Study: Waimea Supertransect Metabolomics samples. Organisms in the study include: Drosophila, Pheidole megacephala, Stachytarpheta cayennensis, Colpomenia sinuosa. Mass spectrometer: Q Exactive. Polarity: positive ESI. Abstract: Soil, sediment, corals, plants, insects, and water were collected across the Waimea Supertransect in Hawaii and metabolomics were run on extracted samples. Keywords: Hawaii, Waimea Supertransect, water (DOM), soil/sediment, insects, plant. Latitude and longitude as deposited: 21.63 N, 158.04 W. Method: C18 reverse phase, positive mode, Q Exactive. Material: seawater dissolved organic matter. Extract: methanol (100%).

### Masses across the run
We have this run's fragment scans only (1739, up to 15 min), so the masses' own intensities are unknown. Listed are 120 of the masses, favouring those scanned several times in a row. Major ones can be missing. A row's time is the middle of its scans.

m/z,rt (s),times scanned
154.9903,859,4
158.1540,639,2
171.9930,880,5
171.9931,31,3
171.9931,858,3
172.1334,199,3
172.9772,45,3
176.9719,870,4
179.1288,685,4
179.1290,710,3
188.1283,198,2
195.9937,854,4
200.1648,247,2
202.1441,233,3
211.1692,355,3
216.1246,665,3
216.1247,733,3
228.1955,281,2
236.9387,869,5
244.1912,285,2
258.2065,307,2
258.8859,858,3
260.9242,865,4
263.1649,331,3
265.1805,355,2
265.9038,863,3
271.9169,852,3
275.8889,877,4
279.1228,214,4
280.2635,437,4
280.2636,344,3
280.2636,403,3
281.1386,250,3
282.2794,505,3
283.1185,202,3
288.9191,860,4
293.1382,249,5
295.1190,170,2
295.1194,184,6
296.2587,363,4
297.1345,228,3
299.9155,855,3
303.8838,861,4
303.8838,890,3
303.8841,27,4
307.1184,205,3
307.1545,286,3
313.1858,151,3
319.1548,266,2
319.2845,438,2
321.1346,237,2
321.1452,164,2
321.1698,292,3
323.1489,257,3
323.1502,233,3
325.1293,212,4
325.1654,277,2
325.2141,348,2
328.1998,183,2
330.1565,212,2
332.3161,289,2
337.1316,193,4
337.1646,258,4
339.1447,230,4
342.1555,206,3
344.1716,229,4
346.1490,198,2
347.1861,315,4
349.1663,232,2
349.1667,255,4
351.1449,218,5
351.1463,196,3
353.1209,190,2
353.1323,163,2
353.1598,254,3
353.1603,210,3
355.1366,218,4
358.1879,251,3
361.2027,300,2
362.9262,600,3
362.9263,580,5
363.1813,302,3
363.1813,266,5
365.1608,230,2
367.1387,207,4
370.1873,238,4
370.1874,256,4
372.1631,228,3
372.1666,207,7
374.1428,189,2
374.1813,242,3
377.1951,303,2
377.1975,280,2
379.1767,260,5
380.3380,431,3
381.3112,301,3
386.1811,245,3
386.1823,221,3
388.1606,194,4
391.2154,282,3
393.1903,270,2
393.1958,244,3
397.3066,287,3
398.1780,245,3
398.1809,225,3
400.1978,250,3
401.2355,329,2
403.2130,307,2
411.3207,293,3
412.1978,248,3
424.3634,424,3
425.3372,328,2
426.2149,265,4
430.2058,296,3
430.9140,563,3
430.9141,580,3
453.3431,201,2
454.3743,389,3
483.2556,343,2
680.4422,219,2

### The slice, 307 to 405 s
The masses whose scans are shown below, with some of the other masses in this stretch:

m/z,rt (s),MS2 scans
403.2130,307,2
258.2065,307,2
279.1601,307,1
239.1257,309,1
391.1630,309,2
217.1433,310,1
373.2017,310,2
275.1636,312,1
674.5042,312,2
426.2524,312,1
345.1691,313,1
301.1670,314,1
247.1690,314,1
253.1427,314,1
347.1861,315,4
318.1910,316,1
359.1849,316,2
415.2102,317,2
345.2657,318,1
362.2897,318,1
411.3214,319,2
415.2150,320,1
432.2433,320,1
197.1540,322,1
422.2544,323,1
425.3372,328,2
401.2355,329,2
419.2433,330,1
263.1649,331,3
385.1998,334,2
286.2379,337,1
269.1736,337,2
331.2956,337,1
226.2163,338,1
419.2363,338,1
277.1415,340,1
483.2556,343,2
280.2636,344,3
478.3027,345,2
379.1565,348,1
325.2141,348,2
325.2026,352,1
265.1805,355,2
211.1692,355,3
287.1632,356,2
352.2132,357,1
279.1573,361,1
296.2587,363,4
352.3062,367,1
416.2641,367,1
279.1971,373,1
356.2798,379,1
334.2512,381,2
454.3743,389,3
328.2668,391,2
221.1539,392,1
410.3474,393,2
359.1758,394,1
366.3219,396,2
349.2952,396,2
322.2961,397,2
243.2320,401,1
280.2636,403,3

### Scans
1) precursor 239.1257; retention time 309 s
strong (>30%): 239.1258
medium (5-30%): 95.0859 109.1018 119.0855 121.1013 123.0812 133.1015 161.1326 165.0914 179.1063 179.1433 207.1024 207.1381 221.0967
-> Composition C11H20NaO4+; not identified further. This ion alone may not settle the call.
Annotated peaks: 95.0859: C7H11+; 109.1018: C8H13+; 119.0855: C9H11+; 121.1013: C9H13+; 123.0812: C8H11O+; 133.1015: C10H13+; 165.0914: C10H13O2+; 179.1063: C11H15O2+; 239.1258: C11H20NaO4+ (precursor)

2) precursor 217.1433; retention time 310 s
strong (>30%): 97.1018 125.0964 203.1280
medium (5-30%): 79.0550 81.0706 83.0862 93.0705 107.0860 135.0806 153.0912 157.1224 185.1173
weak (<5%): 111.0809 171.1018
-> [M+H]+ of C11H20O4, probably Dimethyl azelate, COC(=O)CCCCCCCC(=O)OC. Class: Fatty Acyls.
Ranked candidates for C11H20O4 [M+H]+: Dimethyl azelate, COC(=O)CCCCCCCC(=O)OC 0.71; 10-Methoxy-10-oxodecanoic acid, COC(=O)CCCCCCCCC(=O)O 0.04; none of these 0.25
Annotated peaks: 79.0550: C6H7+; 81.0706: C6H9+; 83.0862: C6H11+; 93.0705: C7H9+; 97.1018: C7H13+; 107.0860: C8H11+; 125.0964: C8H13O+ loss of C3H8O3; 135.0806: C9H11O+; 153.0912: C9H13O2+; 157.1224: C9H17O2+ loss of C2H4O2; 185.1173: C10H17O3+ loss of CH4O; 203.1280: C10H19O4+ loss of CH2

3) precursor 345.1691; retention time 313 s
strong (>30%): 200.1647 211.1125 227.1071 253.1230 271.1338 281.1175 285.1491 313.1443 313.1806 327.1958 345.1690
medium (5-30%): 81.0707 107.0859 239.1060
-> C20H25O5+; most likely C20H24O5 as [M+H]+. No structure assigned.
Annotated peaks: 81.0707: C6H9+; 107.0859: C8H11+; 211.1125: C15H15O+; 227.1071: C15H15O2+; 253.1230: C17H17O2+ loss of C3H8O3; 271.1338: C17H19O3+ loss of C3H6O2; 281.1175: C18H17O3+; 285.1491: C18H21O3+ loss of C2H4O2; 313.1443: C19H21O4+ loss of CH4O; 345.1690: C20H25O5+ (precursor)

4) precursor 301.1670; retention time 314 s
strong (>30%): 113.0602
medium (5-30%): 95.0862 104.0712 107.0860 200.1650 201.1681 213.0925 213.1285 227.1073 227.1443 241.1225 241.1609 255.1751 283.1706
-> Ion formula probably C15H25O6+. This ion alone may not settle the call.
Annotated peaks: 95.0862: C7H11+; 107.0860: C8H11+; 113.0602: C6H9O2+; 213.0925: C14H13O2+

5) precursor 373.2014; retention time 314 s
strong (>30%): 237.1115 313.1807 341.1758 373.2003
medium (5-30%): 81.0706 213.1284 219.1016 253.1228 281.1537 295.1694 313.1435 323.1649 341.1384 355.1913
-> Composition C22H29O5+; not identified further.
Annotated peaks: 81.0706: C6H9+; 213.1284: C15H17O+; 219.1016: C13H15O3+; 253.1228: C17H17O2+; 281.1537: C19H21O2+ loss of C3H8O3; 295.1694: C20H23O2+ loss of C2H6O3; 313.1435: C19H21O4+ loss of C3H8O; 313.1807: C20H25O3+ loss of C2H4O2; 323.1649: C21H23O3+; 341.1758: C21H25O4+ loss of CH4O; 355.1913: C22H27O4+ loss of H2O; 373.2003: C22H29O5+ (precursor)

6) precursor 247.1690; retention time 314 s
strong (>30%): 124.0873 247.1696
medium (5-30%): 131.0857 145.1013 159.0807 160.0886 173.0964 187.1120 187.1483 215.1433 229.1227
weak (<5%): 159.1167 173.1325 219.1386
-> Composition C16H23O2+; not identified further.

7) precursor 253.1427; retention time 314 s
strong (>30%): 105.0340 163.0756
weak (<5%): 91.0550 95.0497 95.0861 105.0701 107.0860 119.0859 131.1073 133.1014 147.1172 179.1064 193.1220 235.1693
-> C14H21O4+; most likely C14H20O4 as [M+H]+. No structure assigned. Class: Benzene and substituted derivatives. This scan alone may not settle the call.
Annotated peaks: 105.0340: C7H5O+; 133.1014: C10H13+; 163.0756: C10H11O2+ loss of C4H10O2

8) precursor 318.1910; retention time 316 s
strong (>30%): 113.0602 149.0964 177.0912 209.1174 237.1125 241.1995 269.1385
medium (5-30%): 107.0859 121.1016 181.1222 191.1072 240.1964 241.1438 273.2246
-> Composition C15H28NO6+; not identified further. This scan alone may not settle the call.
Annotated peaks: 107.0859: C8H11+; 113.0602: C6H9O2+; 121.1016: C9H13+; 149.0964: C10H13O+; 181.1222: C11H17O2+; 191.1072: C12H15O2+; 209.1174: C12H17O3+; 237.1125: C13H17O4+; 240.1964: C14H26NO2+ loss of CH2O4; 241.1438: C13H21O4+ loss of C2H7NO2; 269.1385: C14H21O5+

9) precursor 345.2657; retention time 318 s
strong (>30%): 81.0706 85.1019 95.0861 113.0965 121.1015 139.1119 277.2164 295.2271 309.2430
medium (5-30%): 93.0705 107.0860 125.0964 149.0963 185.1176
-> A weak lead: FA 18:1;O3 methyl ester, C19H36O5, [M+H]+.
Annotated peaks: 81.0706: C6H9+; 85.1019: C6H13+; 93.0705: C7H9+; 95.0861: C7H11+; 107.0860: C8H11+; 113.0965: C7H13O+; 121.1015: C9H13+; 125.0964: C8H13O+; 139.1119: C9H15O+; 149.0963: C10H13O+; 185.1176: C10H17O3+; 277.2164: C18H29O2+; 295.2271: C18H31O3+; 309.2430: C19H33O3+ loss of 2 H2O

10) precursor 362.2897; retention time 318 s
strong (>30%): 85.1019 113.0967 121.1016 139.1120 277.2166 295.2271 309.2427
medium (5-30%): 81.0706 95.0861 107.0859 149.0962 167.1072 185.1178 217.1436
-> Appears at about the same time as scan 9, and the two masses fit one molecule, C19H36O5, as [M+H]+ there and [M+NH4]+ here. A weak lead: FA 18:1;O3 methyl ester, C19H36O5, [M+NH4]+.
Annotated peaks: 81.0706: C6H9+; 85.1019: C6H13+; 95.0861: C7H11+; 107.0859: C8H11+; 113.0967: C7H13O+; 121.1016: C9H13+; 139.1120: C9H15O+; 149.0962: C10H13O+; 167.1072: C10H15O2+; 185.1178: C10H17O3+; 217.1436: C11H21O4+; 277.2166: C18H29O2+; 295.2271: C18H31O3+; 309.2427: C19H33O3+ loss of 2 H2O + NH3

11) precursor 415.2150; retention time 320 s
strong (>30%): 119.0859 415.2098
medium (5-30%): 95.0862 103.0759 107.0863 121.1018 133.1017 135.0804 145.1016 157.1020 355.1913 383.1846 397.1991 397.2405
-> Ion formula probably C24H31O6+. This scan alone may not settle the call.
Annotated peaks: 95.0862: C7H11+; 103.0759: C5H11O2+; 107.0863: C8H11+; 119.0859: C9H11+; 121.1018: C9H13+; 133.1017: C10H13+; 135.0804: C9H11O+; 145.1016: C11H13+; 157.1020: C12H13+; 355.1913: C22H27O4+ loss of C2H4O2; 383.1846: C23H27O5+ loss of CH4O; 415.2098: C24H31O6+ (precursor)

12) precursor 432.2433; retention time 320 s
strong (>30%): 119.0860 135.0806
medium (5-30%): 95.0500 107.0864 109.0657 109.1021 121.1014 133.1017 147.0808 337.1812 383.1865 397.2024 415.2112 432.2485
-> Tentative formulas, best first: C25H35KN3O+ 0.63. The first would be C25H35N3O as [M+K]+. If C25H35KN3O+: peaks explained: 147.0808 C10H11O+, 135.0806 C9H11O+, 133.1017 C10H13+, 121.1014 C9H13+, 119.0860 C9H11+, 109.1021 C8H13+, 109.0657 C7H9O+, 107.0864 C8H11+, 95.0500 C6H7O+.

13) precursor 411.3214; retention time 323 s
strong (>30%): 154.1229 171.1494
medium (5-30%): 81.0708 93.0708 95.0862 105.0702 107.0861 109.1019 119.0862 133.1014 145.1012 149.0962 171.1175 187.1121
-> Ion formula probably C23H43N2O4+. This scan alone may not settle the call.
Annotated peaks: 81.0708: C6H9+; 93.0708: C7H9+; 95.0862: C7H11+; 105.0702: C8H9+; 107.0861: C8H11+; 109.1019: C8H13+; 119.0862: C9H11+; 133.1014: C10H13+; 145.1012: C11H13+; 149.0962: C10H13O+; 154.1229: C9H16NO+; 171.1175: C13H15+; 171.1494: C9H19N2O+; 187.1121: C13H15O+

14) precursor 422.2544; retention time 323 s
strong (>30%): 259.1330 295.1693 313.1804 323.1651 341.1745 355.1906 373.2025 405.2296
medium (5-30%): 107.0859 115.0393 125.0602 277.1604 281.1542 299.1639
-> Losses from the precursor: NH3 to 405.2296. Fragments with one fitting formula: 115.0393 C5H7O3+, 107.0859 C8H11+.

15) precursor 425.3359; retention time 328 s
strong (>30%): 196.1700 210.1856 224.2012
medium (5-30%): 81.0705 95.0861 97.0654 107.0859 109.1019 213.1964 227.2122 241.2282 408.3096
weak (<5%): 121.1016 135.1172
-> C24H45N2O4+; most likely C24H44N2O4 as [M+H]+. No structure assigned.
Annotated peaks: 81.0705: C6H9+; 95.0861: C7H11+; 97.0654: C6H9O+; 107.0859: C8H11+; 109.1019: C8H13+; 121.1016: C9H13+; 135.1172: C10H15+; 196.1700: C12H22NO+; 210.1856: C13H24NO+; 213.1964: C12H25N2O+; 224.2012: C14H26NO+; 227.2122: C13H27N2O+; 241.2282: C14H29N2O+

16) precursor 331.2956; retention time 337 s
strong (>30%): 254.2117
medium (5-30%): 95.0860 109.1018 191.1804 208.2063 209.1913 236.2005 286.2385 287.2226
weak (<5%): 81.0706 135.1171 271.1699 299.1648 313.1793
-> Losses from the precursor: C2H7N to 286.2385. Fragments with one fitting formula: 109.1018 C8H13+, 95.0860 C7H11+. Tentative formulas, best first: C18H39N2O3+ 0.30.

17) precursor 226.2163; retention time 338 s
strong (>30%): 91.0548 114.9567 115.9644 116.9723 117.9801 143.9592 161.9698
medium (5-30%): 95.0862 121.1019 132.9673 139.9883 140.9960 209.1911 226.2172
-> Ion formula probably C14H28NO+. The call may need more than this one scan. Some main peaks are unassigned, so the spectrum may be mixed.

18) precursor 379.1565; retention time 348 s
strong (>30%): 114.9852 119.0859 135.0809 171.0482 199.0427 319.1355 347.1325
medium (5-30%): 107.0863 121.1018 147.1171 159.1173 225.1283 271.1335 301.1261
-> Losses from the precursor: CH4O to 347.1325, C2H4O2 to 319.1355. Fragments with one fitting formula: 159.1173 C12H15+, 147.1171 C11H15+, 121.1018 C9H13+, 119.0859 C9H11+, 107.0863 C8H11+. Tentative formulas, best first: C20H27O5S+ 0.11.

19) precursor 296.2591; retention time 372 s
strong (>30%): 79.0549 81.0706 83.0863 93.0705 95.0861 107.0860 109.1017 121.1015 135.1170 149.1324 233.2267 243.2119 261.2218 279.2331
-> Composition C18H34NO2+; not identified further.
Annotated peaks: 79.0549: C6H7+; 81.0706: C6H9+; 83.0863: C6H11+; 93.0705: C7H9+; 95.0861: C7H11+; 107.0860: C8H11+; 109.1017: C8H13+; 121.1015: C9H13+; 135.1170: C10H15+; 149.1324: C11H17+; 233.2267: C17H29+ loss of CH5NO2; 243.2119: C18H27+ loss of 2 H2O + NH3; 261.2218: C18H29O+ loss of H2O + NH3; 279.2331: C18H31O2+ loss of NH3

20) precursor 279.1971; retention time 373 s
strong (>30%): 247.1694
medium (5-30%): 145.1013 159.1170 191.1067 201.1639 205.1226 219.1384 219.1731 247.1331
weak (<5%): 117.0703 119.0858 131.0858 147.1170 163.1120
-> Composition C17H27O3+; not identified further.
Annotated peaks: 119.0858: C9H11+; 131.0858: C10H11+; 145.1013: C11H13+; 159.1170: C12H15+; 163.1120: C11H15O+; 191.1067: C12H15O2+ loss of C5H12O; 201.1639: C15H21+ loss of C2H6O3; 205.1226: C13H17O2+ loss of C4H10O; 219.1384: C14H19O2+ loss of C3H8O; 247.1694: C16H23O2+ loss of CH4O

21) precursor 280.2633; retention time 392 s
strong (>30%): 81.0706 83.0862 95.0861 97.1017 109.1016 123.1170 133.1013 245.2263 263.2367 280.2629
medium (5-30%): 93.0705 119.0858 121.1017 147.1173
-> Composition C18H34NO+; not identified further. Class: Fatty Acyls.
Annotated peaks: 81.0706: C6H9+; 83.0862: C6H11+; 93.0705: C7H9+; 95.0861: C7H11+; 97.1017: C7H13+; 109.1016: C8H13+; 119.0858: C9H11+; 121.1017: C9H13+; 123.1170: C9H15+; 133.1013: C10H13+; 147.1173: C11H15+; 245.2263: C18H29+ loss of H2O + NH3; 263.2367: C18H31O+ loss of NH3; 280.2629: C18H34NO+ (precursor)

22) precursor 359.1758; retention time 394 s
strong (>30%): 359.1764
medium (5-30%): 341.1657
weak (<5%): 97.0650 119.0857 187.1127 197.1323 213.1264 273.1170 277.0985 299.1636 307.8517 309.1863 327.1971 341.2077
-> Losses from the precursor: H2O to 341.1657. Tentative formulas, best first: C23H23N2O2+ 0.80. The first would be C23H22N2O2 as [M+H]+. If C23H23N2O2+: fragment formulas: 341.1657 C23H21N2O+, 277.0985 C17H13N2O2+, 197.1323 C15H17+, 187.1127 C13H15O+, 119.0857 C9H11+, 97.0650 C6H9O+.

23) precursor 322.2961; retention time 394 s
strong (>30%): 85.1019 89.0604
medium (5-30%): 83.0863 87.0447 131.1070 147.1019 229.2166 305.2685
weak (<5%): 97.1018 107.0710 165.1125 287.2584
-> C17H40NO4+; most likely C17H36O4 as [M+NH4]+. No structure assigned. Class: Organooxygen compounds.
Ranked candidates for C17H36O4 [M+NH4]+: CCCCCCCCCCOCCOCCOCC(C)O (in silico) 0.16; none of these 0.84
Annotated peaks: 83.0863: C6H11+; 85.1019: C6H13+; 87.0447: C4H7O2+; 107.0710: C4H11O3+; 131.1070: C7H15O2+; 147.1019: C7H15O3+; 229.2166: C14H29O2+; 305.2685: C17H37O4+ loss of NH3

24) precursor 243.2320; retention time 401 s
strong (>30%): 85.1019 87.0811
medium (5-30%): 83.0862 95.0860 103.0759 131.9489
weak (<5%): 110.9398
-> C15H31O2+; most likely C15H30O2 as [M+H]+. No structure assigned.
Annotated peaks: 83.0862: C6H11+; 85.1019: C6H13+; 87.0811: C5H11O+; 95.0860: C7H11+; 103.0759: C5H11O2+

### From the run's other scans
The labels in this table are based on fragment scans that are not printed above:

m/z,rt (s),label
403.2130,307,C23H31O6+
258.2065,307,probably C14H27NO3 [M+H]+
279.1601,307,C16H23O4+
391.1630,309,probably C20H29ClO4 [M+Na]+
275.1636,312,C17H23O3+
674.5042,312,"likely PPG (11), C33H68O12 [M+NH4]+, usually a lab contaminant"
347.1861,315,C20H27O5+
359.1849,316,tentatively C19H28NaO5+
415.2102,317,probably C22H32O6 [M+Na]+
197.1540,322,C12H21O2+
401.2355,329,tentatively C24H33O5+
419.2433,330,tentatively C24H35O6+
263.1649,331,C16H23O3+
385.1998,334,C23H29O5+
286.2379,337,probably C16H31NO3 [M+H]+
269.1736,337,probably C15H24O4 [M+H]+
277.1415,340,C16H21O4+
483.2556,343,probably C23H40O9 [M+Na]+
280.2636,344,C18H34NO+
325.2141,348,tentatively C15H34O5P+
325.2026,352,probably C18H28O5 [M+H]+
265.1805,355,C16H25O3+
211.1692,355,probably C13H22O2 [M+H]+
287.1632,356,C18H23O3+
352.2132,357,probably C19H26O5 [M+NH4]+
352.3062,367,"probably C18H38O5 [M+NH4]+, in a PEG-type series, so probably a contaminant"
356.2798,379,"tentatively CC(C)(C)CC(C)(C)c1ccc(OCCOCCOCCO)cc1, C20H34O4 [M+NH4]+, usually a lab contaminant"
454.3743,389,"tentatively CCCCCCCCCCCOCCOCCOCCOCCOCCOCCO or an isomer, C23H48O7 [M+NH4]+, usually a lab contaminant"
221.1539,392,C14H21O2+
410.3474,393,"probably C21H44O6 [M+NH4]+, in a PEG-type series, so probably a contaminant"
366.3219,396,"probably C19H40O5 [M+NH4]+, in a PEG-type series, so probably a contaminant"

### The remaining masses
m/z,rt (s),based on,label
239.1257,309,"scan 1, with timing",probably [M+Na]+ of the molecule that gives 217.1433 (likely Dimethyl azelate)
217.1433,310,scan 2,"likely Dimethyl azelate, C11H20O4 [M+H]+"
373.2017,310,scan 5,C22H29O5+
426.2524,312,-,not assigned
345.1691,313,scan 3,probably C20H24O5 [M+H]+
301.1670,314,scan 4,tentatively C15H25O6+
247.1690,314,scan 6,probably C16H23O2+
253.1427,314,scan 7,probably C14H20O4 [M+H]+
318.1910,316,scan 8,probably C15H28NO6+
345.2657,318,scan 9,"tentatively FA 18:1;O3 methyl ester, C19H36O5 [M+H]+"
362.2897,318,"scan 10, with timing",probably [M+NH4]+ of the molecule that gives 345.2657 (tentatively FA 18:1;O3 methyl ester)
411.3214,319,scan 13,tentatively C23H43N2O4+
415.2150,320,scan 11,tentatively C24H31O6+
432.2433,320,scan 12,not assigned
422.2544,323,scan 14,not assigned
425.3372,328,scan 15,probably C24H44N2O4 [M+H]+
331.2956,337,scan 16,not assigned
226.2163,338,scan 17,tentatively C14H28NO+ (the spectrum may be mixed)
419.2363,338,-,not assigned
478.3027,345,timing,probably [M+NH4]+ of the molecule that gives 483.2556 (C23H40O9)
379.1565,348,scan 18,not assigned
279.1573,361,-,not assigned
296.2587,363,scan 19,C18H34NO2+
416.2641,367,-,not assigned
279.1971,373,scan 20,C17H27O3+
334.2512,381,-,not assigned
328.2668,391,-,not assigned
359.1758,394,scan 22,not assigned
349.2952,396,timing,"probably [M+H]+ of the molecule that gives 366.3219 (C19H40O5), in a PEG-type series, so probably a contaminant"
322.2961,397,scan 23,"probably C17H36O4 [M+NH4]+, in a PEG-type series, so probably a contaminant"
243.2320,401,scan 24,probably C15H30O2 [M+H]+
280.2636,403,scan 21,C18H34NO+

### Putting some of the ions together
- At 310 s, 2 masses probably come from one molecule, likely Dimethyl azelate (C11H20O4): 217.1433 [M+H]+ and 239.1257 [M+Na]+.
- At 318 s, 2 masses probably come from one molecule, tentatively FA 18:1;O3 methyl ester (C19H36O5): 345.2657 [M+H]+ and 362.2897 [M+NH4]+.
- At 343 s, 2 masses probably come from one molecule, C23H40O9: 483.2556 [M+Na]+ and 478.3027 [M+NH4]+.
- At 396 s, 2 masses probably come from one molecule, C19H40O5, in a PEG-type series, so probably a contaminant: 366.3219 [M+NH4]+ and 349.2952 [M+H]+.